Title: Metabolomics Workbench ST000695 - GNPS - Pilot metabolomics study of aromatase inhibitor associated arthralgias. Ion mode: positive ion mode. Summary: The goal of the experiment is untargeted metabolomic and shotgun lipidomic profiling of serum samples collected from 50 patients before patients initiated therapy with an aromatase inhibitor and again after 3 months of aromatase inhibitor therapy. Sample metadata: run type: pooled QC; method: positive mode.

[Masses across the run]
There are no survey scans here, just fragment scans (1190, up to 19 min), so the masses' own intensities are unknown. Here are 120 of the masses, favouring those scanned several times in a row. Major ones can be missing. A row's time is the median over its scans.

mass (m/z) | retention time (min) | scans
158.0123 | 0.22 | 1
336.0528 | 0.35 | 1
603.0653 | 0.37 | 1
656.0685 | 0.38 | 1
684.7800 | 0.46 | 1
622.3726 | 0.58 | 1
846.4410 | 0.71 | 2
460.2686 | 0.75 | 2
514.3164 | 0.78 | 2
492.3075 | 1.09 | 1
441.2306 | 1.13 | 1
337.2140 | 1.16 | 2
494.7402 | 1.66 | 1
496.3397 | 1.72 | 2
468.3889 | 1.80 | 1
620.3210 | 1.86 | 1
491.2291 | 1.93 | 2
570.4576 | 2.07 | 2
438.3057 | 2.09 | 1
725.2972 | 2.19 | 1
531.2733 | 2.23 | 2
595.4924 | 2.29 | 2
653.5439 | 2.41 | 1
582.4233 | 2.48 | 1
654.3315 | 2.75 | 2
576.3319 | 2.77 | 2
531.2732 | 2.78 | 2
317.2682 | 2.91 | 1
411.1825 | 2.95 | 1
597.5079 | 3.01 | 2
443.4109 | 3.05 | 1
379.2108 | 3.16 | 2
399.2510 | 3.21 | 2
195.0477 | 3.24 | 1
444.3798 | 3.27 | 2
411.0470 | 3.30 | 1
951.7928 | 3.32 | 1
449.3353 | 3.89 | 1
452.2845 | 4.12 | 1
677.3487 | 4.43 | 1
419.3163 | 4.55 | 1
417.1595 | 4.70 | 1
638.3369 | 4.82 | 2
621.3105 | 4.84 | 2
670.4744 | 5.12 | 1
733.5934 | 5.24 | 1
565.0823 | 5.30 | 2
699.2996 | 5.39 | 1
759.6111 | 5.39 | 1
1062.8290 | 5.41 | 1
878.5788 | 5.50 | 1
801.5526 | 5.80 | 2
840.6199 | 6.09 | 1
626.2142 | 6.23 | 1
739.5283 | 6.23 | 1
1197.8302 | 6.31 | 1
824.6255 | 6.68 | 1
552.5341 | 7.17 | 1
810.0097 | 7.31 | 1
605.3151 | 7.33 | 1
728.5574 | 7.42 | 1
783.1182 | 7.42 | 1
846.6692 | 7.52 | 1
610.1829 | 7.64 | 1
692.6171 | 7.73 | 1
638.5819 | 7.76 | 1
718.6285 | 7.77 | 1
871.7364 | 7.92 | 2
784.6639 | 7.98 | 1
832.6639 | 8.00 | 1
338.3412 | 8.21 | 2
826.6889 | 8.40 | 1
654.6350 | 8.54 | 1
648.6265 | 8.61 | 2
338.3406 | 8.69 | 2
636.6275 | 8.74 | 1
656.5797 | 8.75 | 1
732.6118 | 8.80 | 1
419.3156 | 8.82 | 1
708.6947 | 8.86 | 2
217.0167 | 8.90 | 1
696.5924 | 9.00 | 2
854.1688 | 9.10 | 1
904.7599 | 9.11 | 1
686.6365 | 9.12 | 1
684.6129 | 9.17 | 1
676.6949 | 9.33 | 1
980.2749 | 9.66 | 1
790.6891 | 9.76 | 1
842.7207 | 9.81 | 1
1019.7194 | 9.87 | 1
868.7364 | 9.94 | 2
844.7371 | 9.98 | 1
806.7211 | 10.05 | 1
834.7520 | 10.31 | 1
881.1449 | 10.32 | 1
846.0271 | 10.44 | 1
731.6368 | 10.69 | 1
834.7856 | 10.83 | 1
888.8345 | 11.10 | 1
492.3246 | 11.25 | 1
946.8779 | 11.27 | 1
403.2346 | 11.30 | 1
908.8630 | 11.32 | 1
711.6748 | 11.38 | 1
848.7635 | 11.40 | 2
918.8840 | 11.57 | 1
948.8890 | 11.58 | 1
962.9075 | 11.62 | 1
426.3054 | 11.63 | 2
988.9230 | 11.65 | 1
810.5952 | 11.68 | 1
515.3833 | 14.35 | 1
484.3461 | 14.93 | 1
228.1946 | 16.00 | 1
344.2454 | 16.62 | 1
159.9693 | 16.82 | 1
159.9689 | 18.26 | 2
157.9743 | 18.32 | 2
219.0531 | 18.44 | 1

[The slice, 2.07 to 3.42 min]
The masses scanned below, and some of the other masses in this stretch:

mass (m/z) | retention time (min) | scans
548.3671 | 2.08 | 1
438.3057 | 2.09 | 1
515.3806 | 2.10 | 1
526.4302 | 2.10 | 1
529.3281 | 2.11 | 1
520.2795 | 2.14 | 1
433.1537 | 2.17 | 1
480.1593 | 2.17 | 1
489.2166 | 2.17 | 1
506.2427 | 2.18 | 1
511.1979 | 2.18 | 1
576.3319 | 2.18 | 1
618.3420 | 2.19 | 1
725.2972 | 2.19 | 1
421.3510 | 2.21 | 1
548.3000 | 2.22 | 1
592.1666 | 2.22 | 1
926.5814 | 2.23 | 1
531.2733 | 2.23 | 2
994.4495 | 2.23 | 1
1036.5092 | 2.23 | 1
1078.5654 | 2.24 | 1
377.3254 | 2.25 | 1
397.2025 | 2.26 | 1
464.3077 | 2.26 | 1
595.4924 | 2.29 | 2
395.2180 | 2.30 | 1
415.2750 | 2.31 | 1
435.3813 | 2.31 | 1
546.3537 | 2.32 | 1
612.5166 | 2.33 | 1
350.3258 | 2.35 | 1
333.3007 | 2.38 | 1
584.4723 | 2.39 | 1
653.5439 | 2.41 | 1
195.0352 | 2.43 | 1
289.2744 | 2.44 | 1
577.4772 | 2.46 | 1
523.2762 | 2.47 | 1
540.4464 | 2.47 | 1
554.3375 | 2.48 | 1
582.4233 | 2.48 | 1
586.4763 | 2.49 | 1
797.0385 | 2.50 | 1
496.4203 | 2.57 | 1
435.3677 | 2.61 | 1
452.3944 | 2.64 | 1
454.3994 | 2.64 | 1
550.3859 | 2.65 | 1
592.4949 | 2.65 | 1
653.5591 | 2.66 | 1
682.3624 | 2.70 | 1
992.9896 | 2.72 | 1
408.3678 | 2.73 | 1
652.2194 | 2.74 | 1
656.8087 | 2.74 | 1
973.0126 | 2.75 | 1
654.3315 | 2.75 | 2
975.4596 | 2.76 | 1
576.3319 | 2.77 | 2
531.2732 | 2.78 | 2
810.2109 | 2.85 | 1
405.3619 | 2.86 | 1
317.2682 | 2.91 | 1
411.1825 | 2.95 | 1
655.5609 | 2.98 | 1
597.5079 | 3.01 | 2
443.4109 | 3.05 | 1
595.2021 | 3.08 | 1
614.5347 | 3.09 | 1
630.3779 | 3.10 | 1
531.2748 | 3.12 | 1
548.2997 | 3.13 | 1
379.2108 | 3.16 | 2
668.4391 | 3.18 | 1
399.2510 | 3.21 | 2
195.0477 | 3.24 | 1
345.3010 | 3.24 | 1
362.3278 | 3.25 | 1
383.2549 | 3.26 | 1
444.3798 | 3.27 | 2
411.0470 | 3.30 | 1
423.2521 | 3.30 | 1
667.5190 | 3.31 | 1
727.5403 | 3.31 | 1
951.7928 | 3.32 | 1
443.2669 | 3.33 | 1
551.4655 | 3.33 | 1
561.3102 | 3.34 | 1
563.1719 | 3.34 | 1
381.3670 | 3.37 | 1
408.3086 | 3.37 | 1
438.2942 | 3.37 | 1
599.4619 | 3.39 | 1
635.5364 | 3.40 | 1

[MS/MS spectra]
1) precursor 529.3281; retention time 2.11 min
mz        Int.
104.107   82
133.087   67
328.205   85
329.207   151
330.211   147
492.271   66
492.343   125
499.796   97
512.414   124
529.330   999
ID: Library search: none. No formula scored well. Fragments with one fitting formula: 133.087 C6H13O3+, 104.107 C5H14NO+. Commonly read as 133.087 (polyethylene glycol unit), 104.107 (choline), though other structures fit.

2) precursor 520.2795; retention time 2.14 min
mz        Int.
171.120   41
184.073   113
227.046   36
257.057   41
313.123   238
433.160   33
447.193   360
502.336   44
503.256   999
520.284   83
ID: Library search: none. Candidate ion formulas, none certain: C30H38N3O5+, score 0.74. Neutral losses: NH3 to 503.256.

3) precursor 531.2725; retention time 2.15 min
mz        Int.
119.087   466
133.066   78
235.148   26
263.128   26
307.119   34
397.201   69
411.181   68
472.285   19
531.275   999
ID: Best ion formula, uncertain: C33H39O6+. Another ion of the same compound would help confirm this. Confidence 0.83.

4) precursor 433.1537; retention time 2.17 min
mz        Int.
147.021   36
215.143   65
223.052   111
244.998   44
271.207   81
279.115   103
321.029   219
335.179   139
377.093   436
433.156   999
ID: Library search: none. Candidate ion formulas, none certain: C24H27NaO4P+, score 0.12. Neutral losses: C4H8 to 377.093, H3PO4 to 335.179.

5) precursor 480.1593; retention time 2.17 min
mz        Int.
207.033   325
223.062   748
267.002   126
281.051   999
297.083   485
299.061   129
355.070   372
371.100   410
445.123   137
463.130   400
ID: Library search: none. No formula scored well. Neutral losses: H2O + NH3 to 445.123.

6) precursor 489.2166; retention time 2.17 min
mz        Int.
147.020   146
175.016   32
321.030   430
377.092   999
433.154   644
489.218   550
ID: Best ion formula, uncertain: C23H39O7P2+. Another ion of the same compound would help confirm this. Confidence 0.79.

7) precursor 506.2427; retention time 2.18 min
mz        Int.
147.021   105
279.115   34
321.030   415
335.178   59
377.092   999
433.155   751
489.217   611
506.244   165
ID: C23H42NO7P2+; most likely C23H38O7P2 as [M+NH4]+. No structure assigned. Confidence 0.81.
Ranked candidates for C23H38O7P2 [M+NH4]+:
- CC(C)(C)c1cc(C(C)(C)C)c(OP2OCC3(CO2)COP(=O)(O)OC3)c(C(C)(C)C)c1 (in silico): 18%
- other: 82%

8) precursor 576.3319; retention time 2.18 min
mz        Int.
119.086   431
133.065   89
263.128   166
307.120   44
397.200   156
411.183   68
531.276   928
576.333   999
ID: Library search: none. Candidate ion formulas, none certain: C35H46NO6+, score 0.53; C30H51NNaO6S+, score 0.11. Neutral losses: C2H7N to 531.276. Fragments with one fitting formula: 119.086 C9H11+.

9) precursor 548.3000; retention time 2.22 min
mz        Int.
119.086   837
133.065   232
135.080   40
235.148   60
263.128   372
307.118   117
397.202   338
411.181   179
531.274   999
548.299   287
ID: Assigned ions: 531.274 C33H39O6+, 119.086 C9H11+. C33H42NO6+; most likely C33H38O6 as [M+NH4]+. No structure assigned. Confidence 0.90.

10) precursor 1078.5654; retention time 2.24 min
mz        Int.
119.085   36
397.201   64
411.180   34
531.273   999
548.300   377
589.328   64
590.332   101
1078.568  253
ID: Elutes with scan 9, and the two masses fit one molecule, C33H38O6, as [M+NH4]+ there and [2M+NH4]+ here. The ion is then C66H80NO12+.

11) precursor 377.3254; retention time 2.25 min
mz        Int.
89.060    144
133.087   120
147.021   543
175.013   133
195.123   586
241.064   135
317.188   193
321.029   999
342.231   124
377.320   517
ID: Best ion formula, uncertain: C21H45O5+.

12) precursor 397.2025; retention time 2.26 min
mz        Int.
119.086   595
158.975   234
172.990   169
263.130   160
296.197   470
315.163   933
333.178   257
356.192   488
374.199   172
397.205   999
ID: Best ion formula, uncertain: C22H26FN4O2+. A better scan would help confirm this.

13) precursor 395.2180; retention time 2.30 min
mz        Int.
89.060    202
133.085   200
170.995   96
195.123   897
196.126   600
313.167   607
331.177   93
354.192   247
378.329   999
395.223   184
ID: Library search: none. No formula scored well. Fragments with one fitting formula: 89.060 C4H9O2+. Commonly read as 89.060 (polyethylene glycol unit), though other structures fit.

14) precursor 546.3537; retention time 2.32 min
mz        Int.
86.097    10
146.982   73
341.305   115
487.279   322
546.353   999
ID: Likely the lipid LPC 18:0 (C26H54NO7P, [M+Na]+). Confidence 0.74.

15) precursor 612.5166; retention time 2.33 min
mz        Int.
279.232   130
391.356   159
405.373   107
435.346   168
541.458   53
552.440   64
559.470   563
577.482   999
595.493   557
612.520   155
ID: C36H70NO6+; most likely C36H66O6 as [M+NH4]+. No structure assigned. Confidence 0.86.

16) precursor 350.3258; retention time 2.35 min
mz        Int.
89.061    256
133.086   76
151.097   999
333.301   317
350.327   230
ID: Tentatively 2-[2-(2-tridecoxyethoxy)ethoxy]ethanol, CCCCCCCCCCCCCOCCOCCOCCO or a related isomer (C19H40O4, [M+NH4]+). Confidence 0.51. Likely class: Organooxygen compounds.

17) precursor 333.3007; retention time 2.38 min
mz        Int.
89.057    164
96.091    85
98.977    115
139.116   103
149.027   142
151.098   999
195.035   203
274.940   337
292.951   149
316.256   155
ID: The ion is C19H41O4+. A better scan would help confirm this.

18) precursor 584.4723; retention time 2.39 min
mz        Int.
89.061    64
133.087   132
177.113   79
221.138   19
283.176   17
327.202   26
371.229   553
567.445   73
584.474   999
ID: Tentatively CCCCCCCCCCCCCCOCCOCCOCCOCCOCCOCCOCCOCCO or a related isomer (C30H62O9, [M+NH4]+). Confidence 0.51. Likely class: Organooxygen compounds.
Ranked candidates for C30H62O9 [M+NH4]+:
- CCCCCCCCCCCCCCOCCOCCOCCOCCOCCOCCOCCOCCO: 39%
- CCCCCCCCCCCCC(C)OCCOCCOCCOCCOCCOCCOCCOCCO (in silico): 5%
- other: 56%

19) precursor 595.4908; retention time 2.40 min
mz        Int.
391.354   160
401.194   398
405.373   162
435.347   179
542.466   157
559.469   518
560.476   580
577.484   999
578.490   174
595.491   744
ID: Elutes with scan 15, and together they fit one molecule, C36H66O6, as [M+NH4]+ there and [M+H]+ here. So this ion is probably C36H67O6+.

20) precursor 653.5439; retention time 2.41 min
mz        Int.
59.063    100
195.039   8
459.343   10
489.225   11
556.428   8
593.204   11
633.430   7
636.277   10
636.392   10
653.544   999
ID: Best ion formula, uncertain: C38H73N2O6+. Another ion of the same compound would help confirm this.

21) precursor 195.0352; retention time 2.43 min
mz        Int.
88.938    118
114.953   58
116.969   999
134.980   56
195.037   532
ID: Reads as inorganic or metal-containing ion. Confidence 0.80.

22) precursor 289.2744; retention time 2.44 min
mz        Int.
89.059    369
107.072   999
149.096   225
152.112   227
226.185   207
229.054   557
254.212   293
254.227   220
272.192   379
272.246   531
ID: Best ion formula, uncertain: C17H37O3+. A better scan would help confirm this.

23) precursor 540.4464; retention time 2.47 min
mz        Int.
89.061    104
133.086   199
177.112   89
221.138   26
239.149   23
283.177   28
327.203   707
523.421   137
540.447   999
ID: Assigned product ions: 523.421 C28H59O8+, 327.203 C14H31O8+. C28H62NO8+; most likely C28H58O8 as [M+NH4]+. No structure assigned. Confidence 0.87.
Ranked candidates for C28H58O8 [M+NH4]+:
- CCCCCCCCCCCCCCOCCOCCOCCOCCOCCOCCOCCO: 26%
- CCCCCCCCCCCCC(C)OCCOCCOCCOCCOCCOCCOCCO (in silico): 6%
- other: 68%

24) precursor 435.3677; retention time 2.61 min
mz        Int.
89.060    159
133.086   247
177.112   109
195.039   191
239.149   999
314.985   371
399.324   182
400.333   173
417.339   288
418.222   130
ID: Tentatively CCCCCCCCCCCCCCOCCOCCOCCOCCOCCO or a related isomer (C24H50O6, [M+H]+). Confidence 0.50.
Ranked candidates for C24H50O6 [M+H]+:
- CCCCCCCCCCCCCCOCCOCCOCCOCCOCCO: 40%
- other: 60%

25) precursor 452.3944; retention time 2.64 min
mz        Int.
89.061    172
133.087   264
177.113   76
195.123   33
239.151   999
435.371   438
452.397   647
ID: Comes out with scan 24, and the two masses fit one molecule, C24H50O6, as [M+H]+ there and [M+NH4]+ here. So this ion is probably C24H54NO6+.

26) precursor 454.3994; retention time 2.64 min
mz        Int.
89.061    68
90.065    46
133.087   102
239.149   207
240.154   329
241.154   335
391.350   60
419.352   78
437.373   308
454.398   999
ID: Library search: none. No formula scored well. Neutral losses: NH3 to 437.373. Fragments with one fitting formula: 133.087 C6H13O3+, 89.061 C4H9O2+. Commonly read as 133.087 (polyethylene glycol unit), 89.061 (polyethylene glycol unit), though other structures fit.

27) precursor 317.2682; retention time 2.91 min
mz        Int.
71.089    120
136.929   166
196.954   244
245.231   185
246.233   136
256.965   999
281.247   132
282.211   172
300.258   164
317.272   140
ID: Best ion formula, uncertain: C18H37O4+. Some main peaks are unassigned, so the spectrum may be mixed.

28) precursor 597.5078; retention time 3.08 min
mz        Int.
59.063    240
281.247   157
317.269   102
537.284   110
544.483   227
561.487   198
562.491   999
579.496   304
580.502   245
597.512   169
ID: Assigned ions: 579.496 C36H67O5+, 561.487 C36H65O4+, 317.269 C18H37O4+, 281.247 C18H33O2+. Best ion formula, uncertain: C36H69O6+.

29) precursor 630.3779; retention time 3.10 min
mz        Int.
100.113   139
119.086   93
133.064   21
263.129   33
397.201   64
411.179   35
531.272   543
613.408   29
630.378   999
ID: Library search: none. No formula scored well. Fragments with one fitting formula: 119.086 C9H11+, 100.113 C6H14N+.

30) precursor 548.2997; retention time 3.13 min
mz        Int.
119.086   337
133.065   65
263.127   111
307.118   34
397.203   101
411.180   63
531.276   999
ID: C33H42NO6+; most likely C33H38O6 as [M+NH4]+. No structure assigned. Confidence 0.90.

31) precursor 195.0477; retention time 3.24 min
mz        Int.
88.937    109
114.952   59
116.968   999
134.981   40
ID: Reads as inorganic or metal-containing ion. Confidence 0.80.

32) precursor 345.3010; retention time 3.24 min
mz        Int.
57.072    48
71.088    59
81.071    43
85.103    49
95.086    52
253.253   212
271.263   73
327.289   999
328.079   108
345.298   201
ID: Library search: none. Candidate ion formulas, none certain: C20H41O4+, score 0.90. Top candidate: [M+H]+ of C20H40O4. Fragments with one fitting formula: 95.086 C7H11+.

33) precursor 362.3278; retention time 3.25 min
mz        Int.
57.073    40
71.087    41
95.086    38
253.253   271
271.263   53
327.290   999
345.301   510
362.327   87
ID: Fragments: 345.301 C20H41O4+, 327.290 C20H39O3+, 271.263 C17H35O2+, 253.253 C17H33O+. Likely the lipid MG 17:0 (C20H40O4, [M+NH4]+). Confidence 0.83.

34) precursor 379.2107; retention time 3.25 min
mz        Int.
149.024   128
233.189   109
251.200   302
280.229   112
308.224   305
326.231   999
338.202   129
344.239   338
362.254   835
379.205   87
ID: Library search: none. No formula scored well.

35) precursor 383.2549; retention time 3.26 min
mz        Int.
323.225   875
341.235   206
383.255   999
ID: The ion is C20H40KO4+. Another ion of the same compound would help confirm this.

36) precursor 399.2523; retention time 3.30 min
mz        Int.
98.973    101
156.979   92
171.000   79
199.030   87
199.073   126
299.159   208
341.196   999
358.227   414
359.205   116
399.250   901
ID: Best ion formula, uncertain: C18H40O7P+. A better scan would help confirm this.

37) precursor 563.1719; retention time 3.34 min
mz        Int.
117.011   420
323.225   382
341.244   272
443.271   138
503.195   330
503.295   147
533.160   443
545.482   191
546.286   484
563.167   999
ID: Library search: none. No formula scored well.

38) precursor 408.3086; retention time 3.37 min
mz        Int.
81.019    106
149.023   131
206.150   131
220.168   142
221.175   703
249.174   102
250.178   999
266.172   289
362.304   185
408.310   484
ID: Best ion formula, uncertain: C22H43NNaO4+. Another ion of the same compound would help confirm this. Confidence 0.64.

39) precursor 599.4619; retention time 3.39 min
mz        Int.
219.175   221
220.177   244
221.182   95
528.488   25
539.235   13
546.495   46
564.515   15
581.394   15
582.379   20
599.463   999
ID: Best ion formula, uncertain: C36H64NaO5+. Another ion of the same compound would help confirm this.

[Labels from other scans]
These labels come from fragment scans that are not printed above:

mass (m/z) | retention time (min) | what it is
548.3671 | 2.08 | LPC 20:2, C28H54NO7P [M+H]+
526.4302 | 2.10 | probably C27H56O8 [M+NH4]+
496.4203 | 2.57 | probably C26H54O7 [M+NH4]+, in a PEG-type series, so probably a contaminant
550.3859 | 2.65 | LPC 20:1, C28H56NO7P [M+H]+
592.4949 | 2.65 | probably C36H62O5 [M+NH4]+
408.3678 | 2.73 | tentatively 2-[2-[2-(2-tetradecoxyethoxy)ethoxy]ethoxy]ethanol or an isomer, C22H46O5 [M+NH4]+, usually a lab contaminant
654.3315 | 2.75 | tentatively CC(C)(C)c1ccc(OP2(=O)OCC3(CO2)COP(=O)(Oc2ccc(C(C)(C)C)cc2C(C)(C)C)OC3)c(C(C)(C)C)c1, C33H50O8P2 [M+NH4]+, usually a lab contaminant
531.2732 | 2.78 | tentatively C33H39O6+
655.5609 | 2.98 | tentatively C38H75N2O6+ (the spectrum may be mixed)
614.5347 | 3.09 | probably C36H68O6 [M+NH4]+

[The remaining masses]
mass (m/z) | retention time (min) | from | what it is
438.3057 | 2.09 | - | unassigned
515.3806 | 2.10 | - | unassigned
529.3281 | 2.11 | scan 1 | unassigned
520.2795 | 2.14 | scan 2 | unassigned
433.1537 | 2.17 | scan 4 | unassigned
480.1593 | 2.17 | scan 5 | unassigned
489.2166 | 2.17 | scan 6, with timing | probably [M+H]+ of the molecule that gives 506.2427 (C23H38O7P2)
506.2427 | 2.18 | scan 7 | probably C23H38O7P2 [M+NH4]+
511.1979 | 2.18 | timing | probably [M+Na]+ of the molecule that gives 506.2427 (C23H38O7P2)
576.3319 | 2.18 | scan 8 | unassigned
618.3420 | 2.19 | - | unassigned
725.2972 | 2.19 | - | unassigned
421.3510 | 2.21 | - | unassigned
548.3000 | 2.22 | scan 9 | probably C33H38O6 [M+NH4]+
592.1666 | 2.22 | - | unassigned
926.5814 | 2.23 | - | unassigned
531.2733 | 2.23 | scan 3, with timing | probably [M+H]+ of the molecule that gives 548.3000 (C33H38O6)
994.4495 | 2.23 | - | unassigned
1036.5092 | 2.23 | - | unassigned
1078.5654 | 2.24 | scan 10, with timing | probably [2M+NH4]+ of the molecule that gives 548.3000 (C33H38O6)
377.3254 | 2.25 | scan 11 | tentatively C21H45O5+
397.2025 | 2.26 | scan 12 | tentatively C22H26FN4O2+
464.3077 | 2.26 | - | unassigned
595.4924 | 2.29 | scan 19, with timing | probably [M+H]+ of the molecule that gives 612.5166 (C36H66O6)
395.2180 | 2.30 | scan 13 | unassigned
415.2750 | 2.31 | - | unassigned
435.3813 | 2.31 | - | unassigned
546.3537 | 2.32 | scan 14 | likely LPC 18:0, C26H54NO7P [M+Na]+
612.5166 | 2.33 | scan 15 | probably C36H66O6 [M+NH4]+
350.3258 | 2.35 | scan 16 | tentatively 2-[2-(2-tridecoxyethoxy)ethoxy]ethanol or an isomer, C19H40O4 [M+NH4]+, usually a lab contaminant
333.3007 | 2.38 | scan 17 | probably C19H41O4+
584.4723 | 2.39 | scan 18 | tentatively CCCCCCCCCCCCCCOCCOCCOCCOCCOCCOCCOCCOCCO or an isomer, C30H62O9 [M+NH4]+, usually a lab contaminant
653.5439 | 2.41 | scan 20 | tentatively C38H73N2O6+
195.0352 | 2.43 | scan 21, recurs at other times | probably an inorganic or metal-containing ion (perhaps background, or a peak's tail)
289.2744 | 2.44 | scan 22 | tentatively C17H37O3+
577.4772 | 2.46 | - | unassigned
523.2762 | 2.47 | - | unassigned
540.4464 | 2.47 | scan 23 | probably C28H58O8 [M+NH4]+, in a PEG-type series, so probably a contaminant
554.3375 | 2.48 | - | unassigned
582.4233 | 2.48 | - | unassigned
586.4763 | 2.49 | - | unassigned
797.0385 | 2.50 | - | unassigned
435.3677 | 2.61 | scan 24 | tentatively CCCCCCCCCCCCCCOCCOCCOCCOCCOCCO or an isomer, C24H50O6 [M+H]+, usually a lab contaminant
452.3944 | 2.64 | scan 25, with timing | probably [M+NH4]+ of the molecule that gives 435.3677 (tentatively CCCCCCCCCCCCCCOCCOCCOCCOCCOCCO or an isomer), usually a lab contaminant
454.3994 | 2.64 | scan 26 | unassigned
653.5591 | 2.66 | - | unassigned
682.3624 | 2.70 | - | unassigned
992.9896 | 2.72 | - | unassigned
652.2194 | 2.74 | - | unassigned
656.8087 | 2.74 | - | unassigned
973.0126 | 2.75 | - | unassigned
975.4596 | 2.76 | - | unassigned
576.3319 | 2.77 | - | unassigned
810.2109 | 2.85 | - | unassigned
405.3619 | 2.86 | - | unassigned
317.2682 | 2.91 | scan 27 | tentatively C18H37O4+ (the spectrum may be mixed)
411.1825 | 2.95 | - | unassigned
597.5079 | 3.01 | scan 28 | tentatively C36H69O6+
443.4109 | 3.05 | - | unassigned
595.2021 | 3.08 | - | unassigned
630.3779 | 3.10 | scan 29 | unassigned
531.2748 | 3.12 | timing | probably [M+H]+ of the molecule that gives 548.2997 (C33H38O6)
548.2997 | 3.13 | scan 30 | probably C33H38O6 [M+NH4]+
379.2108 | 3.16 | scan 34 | unassigned
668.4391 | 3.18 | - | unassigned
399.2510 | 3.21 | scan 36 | tentatively C18H40O7P+
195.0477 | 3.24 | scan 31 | probably an inorganic or metal-containing ion
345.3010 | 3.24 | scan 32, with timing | probably [M+H]+ of the molecule that gives 362.3278 (likely MG 17:0)
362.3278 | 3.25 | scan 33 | likely MG 17:0, C20H40O4 [M+NH4]+
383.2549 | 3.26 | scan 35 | probably C20H40KO4+
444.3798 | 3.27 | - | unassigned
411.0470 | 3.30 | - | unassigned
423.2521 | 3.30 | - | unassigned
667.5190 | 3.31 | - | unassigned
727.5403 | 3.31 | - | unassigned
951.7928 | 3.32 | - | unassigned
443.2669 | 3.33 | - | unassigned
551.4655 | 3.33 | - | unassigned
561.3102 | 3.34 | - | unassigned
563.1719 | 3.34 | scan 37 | unassigned
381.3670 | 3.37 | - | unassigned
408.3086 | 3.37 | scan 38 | tentatively C22H43NNaO4+
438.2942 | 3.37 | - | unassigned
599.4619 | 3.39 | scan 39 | tentatively C36H64NaO5+
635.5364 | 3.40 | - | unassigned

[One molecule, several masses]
- At 2.18 min, 3 masses probably come from one molecule, C23H38O7P2: 506.2427 [M+NH4]+, 489.2166 [M+H]+ and 511.1979 [M+Na]+.
- At 2.22 min, 3 masses probably come from one molecule, C33H38O6: 548.3000 [M+NH4]+, 531.2733 [M+H]+ and 1078.5654 [2M+NH4]+.
- At 2.33 min, 2 masses probably come from one molecule, C36H66O6: 612.5166 [M+NH4]+ and 595.4924 [M+H]+.
- At 2.61 min, 2 masses probably come from one molecule, tentatively CCCCCCCCCCCCCCOCCOCCOCCOCCOCCO or an isomer (C24H50O6), usually a lab contaminant: 435.3677 [M+H]+ and 452.3944 [M+NH4]+.
- At 3.13 min, 2 masses probably come from one molecule, C33H38O6: 548.2997 [M+NH4]+ and 531.2748 [M+H]+.
- At 3.25 min, 2 masses probably come from one molecule, likely MG 17:0 (C20H40O4): 362.3278 [M+NH4]+ and 345.3010 [M+H]+.